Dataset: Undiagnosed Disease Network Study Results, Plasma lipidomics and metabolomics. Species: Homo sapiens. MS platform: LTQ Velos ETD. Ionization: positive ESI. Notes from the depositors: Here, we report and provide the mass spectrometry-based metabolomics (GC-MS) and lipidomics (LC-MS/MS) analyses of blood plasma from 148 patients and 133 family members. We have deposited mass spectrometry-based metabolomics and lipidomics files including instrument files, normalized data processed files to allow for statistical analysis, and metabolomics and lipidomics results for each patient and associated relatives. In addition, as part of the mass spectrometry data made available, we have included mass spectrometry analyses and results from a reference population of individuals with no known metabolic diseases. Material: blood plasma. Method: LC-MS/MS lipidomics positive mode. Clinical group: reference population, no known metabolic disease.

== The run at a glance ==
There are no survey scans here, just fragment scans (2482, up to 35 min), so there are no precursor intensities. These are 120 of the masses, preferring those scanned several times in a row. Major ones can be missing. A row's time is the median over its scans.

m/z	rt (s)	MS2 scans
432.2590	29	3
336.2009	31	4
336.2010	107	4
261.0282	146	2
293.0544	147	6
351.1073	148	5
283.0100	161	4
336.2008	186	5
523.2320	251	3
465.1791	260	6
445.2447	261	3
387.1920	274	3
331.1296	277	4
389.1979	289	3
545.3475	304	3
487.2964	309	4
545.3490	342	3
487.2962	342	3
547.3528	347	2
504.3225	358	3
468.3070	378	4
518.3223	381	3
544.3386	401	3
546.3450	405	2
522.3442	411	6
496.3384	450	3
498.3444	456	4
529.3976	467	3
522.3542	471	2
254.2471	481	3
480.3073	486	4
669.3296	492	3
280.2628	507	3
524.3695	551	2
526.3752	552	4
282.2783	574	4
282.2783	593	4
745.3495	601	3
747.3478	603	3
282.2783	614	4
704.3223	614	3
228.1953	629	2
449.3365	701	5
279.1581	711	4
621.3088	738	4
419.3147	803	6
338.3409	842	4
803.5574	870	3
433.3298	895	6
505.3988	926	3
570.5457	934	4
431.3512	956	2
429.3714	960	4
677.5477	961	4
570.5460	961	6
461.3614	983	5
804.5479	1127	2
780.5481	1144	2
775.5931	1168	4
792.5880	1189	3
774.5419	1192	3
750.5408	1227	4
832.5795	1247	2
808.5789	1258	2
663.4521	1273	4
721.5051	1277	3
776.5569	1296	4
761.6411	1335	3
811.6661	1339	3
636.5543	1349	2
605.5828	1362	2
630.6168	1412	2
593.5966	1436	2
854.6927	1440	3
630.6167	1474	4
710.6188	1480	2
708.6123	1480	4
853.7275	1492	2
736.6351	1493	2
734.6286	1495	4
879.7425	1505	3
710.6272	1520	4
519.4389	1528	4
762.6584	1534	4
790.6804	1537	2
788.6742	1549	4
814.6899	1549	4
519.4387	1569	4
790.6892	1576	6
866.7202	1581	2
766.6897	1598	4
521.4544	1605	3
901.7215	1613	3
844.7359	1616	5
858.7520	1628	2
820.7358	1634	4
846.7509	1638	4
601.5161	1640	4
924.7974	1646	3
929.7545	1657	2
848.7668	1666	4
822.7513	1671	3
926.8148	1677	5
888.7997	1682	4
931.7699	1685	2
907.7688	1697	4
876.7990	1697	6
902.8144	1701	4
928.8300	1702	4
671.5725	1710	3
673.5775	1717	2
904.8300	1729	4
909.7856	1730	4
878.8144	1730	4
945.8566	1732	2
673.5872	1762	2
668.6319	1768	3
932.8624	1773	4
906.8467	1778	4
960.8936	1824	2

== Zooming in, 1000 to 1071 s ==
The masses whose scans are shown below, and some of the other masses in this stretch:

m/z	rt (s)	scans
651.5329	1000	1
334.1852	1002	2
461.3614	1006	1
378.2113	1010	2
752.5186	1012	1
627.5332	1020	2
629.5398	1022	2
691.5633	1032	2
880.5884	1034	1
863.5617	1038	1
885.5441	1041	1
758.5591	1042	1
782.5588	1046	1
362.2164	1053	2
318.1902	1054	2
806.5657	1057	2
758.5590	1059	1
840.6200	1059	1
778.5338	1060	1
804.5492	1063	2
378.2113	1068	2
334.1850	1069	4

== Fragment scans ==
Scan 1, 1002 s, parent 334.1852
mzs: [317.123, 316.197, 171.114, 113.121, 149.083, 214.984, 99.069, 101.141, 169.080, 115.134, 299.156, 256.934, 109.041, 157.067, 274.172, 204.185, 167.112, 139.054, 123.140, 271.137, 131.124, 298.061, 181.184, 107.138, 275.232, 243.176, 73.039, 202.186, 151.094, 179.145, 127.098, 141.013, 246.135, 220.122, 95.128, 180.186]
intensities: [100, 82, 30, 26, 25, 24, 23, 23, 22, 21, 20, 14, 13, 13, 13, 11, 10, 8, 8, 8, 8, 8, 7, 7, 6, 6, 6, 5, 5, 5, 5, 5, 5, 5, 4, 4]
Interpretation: Low-mass fragments fit 73.039 C2H5N2O+.

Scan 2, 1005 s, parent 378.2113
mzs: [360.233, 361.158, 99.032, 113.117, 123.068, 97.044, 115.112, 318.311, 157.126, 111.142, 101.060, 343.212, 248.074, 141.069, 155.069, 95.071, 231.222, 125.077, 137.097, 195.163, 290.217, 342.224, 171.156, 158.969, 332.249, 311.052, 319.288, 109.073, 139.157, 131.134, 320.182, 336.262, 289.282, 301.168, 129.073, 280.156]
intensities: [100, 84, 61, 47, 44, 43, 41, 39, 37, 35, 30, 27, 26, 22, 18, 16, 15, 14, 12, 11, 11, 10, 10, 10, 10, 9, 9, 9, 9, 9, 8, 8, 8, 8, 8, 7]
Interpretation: Low-mass fragments fit 141.069 C11H9+, 115.112 C7H15O+, 101.060 C5H9O2+.

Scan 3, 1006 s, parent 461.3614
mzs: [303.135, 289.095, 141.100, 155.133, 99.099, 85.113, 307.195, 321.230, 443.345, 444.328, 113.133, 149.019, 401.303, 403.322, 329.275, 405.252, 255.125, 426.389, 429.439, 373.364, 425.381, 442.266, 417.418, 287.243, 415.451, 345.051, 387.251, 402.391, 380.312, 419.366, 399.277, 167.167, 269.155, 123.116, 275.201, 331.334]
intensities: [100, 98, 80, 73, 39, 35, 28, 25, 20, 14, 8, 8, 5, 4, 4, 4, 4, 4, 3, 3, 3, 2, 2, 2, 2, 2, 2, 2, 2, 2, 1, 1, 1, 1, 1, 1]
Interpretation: Ion formula C29H49O4+; adduct and structure open. A better scan would help confirm this. Much of the strong signal is not assigned to this ion.

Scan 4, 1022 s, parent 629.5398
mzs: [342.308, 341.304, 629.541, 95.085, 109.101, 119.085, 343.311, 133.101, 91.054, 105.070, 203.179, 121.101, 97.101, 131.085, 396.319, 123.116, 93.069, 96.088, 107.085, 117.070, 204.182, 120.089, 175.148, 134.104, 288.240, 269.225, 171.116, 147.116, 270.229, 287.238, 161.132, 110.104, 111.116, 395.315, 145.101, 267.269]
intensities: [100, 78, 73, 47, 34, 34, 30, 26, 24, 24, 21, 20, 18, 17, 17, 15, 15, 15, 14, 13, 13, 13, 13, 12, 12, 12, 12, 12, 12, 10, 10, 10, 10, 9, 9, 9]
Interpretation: Best ion formula, uncertain: C41H71O4+. What was isolated is the M+2 isotope of that ion. Estimated probability 0.81.

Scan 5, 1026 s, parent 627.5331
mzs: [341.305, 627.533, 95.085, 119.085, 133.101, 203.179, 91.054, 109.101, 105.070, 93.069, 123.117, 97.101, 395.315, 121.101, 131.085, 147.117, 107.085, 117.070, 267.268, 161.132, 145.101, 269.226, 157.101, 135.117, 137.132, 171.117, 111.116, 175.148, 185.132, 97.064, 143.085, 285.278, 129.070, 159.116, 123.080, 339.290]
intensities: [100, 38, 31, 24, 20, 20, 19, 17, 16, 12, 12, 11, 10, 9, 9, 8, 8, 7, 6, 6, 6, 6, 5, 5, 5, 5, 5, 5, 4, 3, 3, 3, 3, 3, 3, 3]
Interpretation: Best ion formula, uncertain: C41H71O4+.
Peak formulas, by exact mass: 627.533 = C41H71O4+ precursor; 395.315 = C24H43O4+; 341.305 = C21H41O3+; 269.226 = C20H29+; 267.268 = C18H35O+; 203.179 = C15H23+; 185.132 = C14H17+; 175.148 = C13H19+; 171.117 = C13H15+; 161.132 = C12H17+; 157.101 = C12H13+; 147.117 = C11H15+; 145.101 = C11H13+; 137.132 = C10H17+; 135.117 = C10H15+; 133.101 = C10H13+; 131.085 = C10H11+; 123.117 = C9H15+; 121.101 = C9H13+; 119.085 = C9H11+; 117.070 = C9H9+; 111.116 = C8H15+; 109.101 = C8H13+; 107.085 = C8H11+; 105.070 = C8H9+; 97.101 = C7H13+; 95.085 = C7H11+; 93.069 = C7H9+; 91.054 = C7H7+

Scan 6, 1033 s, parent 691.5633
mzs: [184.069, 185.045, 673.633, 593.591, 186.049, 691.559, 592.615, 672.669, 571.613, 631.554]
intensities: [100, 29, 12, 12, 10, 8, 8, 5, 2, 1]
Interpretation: Likely inorganic or metal-containing ion. A better scan would help confirm this. Estimated probability 0.66.

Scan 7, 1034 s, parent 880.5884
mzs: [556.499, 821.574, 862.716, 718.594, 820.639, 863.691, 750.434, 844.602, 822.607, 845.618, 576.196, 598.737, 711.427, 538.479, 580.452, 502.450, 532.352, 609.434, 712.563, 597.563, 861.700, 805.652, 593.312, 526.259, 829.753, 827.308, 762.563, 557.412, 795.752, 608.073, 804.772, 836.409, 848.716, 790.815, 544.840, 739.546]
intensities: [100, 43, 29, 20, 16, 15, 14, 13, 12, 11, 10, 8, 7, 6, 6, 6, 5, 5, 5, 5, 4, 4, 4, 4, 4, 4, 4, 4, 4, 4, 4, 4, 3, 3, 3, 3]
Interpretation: Best ion formula, uncertain: C45H87NO13P+. A better scan would help confirm this. Estimated probability 0.69.
Peak formulas, by exact mass: 762.563 = C41H81NO9P+; 712.563 = C41H79NO6P+; 609.434 = C35H61O8+; 526.259 = C19H45NO13P+

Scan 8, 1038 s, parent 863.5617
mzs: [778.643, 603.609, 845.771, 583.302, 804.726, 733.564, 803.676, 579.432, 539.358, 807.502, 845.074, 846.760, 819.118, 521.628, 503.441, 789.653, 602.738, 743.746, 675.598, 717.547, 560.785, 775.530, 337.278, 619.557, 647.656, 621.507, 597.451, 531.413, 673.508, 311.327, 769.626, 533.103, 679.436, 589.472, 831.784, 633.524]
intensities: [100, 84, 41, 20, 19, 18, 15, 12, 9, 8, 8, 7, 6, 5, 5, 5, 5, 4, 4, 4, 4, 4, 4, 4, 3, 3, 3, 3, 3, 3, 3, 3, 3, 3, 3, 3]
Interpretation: Best ion formula, uncertain: C45H84O13P+. A better scan would help confirm this. Much of the strong signal is not assigned to this ion.

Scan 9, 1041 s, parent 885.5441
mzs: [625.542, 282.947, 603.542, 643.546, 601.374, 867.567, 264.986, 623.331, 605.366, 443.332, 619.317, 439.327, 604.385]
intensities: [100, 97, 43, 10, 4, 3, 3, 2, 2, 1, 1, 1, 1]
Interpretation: Likely formula C45H83O13P ([M+Na]+, ion C45H83NaO13P+). A better scan would help confirm this. Estimated probability 0.81.
Peak formulas, by exact mass: 282.947 = C6H4O11P+

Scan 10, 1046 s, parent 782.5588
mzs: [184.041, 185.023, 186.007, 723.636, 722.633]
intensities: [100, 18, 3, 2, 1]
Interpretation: Best ion formula, uncertain: C44H79NO8P+. What was isolated is the M+2 isotope of that ion.

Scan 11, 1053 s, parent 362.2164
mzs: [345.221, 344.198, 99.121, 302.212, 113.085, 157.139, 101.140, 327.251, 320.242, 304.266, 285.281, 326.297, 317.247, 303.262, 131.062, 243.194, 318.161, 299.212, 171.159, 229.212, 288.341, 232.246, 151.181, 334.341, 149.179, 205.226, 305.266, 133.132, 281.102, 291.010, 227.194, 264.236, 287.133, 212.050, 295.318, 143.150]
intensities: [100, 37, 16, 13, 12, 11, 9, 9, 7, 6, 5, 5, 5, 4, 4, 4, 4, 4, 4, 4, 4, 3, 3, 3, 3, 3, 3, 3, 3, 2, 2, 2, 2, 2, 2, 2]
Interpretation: Ion formula C17H32NO7+; adduct and structure open. A better scan would help confirm this.

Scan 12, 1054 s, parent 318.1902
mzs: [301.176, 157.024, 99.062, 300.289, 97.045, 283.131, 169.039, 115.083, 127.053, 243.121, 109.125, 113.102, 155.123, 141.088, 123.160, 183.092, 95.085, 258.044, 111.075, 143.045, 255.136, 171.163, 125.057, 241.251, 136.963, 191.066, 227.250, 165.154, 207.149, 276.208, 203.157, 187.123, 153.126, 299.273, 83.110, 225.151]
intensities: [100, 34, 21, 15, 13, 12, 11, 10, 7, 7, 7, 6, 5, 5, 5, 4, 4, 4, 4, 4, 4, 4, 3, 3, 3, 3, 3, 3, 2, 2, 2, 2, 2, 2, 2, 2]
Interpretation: Ion formula C15H28NO6+; adduct and structure open. A better scan would help confirm this. Much of the strong signal is not assigned to this ion.

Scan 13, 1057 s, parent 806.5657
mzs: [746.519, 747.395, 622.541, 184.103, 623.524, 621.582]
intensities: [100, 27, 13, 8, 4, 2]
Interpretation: Best ion formula, uncertain: C46H81NO8P+. A better scan would help confirm this.

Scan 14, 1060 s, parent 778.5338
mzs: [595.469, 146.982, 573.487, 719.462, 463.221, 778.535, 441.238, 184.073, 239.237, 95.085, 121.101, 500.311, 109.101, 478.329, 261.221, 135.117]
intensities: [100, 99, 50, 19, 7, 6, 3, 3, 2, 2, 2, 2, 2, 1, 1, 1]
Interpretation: Best ion formula, uncertain: C42H78NNaO8P+. Estimated probability 0.51. Likely class: Glycerophospholipids.
Peak formulas, by exact mass: 778.535 = C42H78NNaO8P+ precursor; 719.462 = C39H69NaO8P+ (loss of C3H9N); 573.487 = C37H65O4+; 463.221 = C23H37NaO6P+; 146.982 = C2H5NaO4P+

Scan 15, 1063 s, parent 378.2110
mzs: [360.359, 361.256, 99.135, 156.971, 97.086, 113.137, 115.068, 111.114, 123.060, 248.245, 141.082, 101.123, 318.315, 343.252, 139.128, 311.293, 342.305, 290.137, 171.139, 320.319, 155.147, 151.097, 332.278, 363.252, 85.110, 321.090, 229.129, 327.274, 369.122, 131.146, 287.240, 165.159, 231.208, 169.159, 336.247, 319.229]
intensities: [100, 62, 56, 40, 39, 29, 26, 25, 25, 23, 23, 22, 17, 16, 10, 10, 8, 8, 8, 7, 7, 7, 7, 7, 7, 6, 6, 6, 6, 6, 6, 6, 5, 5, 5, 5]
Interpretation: Best ion formula, uncertain: C17H32NO8+. A better scan would help confirm this.

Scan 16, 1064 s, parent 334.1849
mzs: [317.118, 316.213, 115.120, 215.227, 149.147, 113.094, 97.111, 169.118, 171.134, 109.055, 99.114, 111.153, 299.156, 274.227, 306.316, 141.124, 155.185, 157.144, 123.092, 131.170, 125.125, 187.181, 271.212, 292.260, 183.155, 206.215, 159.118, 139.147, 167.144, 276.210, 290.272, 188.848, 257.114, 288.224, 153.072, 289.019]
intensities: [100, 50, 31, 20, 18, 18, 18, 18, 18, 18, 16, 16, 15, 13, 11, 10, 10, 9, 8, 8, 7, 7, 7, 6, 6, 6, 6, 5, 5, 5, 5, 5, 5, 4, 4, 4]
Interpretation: Low-mass fragments fit 157.144 C7H17N4+, 123.092 C7H11N2+.

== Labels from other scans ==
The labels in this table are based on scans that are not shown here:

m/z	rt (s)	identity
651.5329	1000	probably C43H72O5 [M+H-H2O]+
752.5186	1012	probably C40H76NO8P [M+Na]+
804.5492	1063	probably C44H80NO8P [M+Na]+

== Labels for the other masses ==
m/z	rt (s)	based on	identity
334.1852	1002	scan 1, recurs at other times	unassigned (perhaps background, or a peak's tail)
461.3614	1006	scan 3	probably C29H49O4+ (the spectrum may be mixed)
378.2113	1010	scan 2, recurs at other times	unassigned (perhaps background, or a peak's tail)
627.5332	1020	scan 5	tentatively C41H71O4+
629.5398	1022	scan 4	perhaps an isotope peak of C41H71O4+
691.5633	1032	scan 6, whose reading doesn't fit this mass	unassigned
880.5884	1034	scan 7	tentatively C45H87NO13P+
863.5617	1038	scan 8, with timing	probably [M+H]+ of the molecule that gives 885.5441 (C45H83O13P)
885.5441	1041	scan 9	probably C45H83O13P [M+Na]+
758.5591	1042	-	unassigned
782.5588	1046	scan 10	perhaps an isotope peak of C44H79NO8P+
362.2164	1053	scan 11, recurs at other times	probably C17H32NO7+ (perhaps background, or a peak's tail)
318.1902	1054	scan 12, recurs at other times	probably C15H28NO6+ (the spectrum may be mixed) (perhaps background, or a peak's tail)
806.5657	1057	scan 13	tentatively C46H81NO8P+
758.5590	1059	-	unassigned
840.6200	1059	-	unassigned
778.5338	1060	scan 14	tentatively C42H78NNaO8P+
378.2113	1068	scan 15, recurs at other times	tentatively C17H32NO8+ (perhaps background, or a peak's tail)
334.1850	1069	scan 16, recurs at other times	unassigned (perhaps background, or a peak's tail)

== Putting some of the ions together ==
- At 1041 s, 2 masses probably come from one molecule, C45H83O13P: 885.5441 [M+Na]+ and 863.5617 [M+H]+.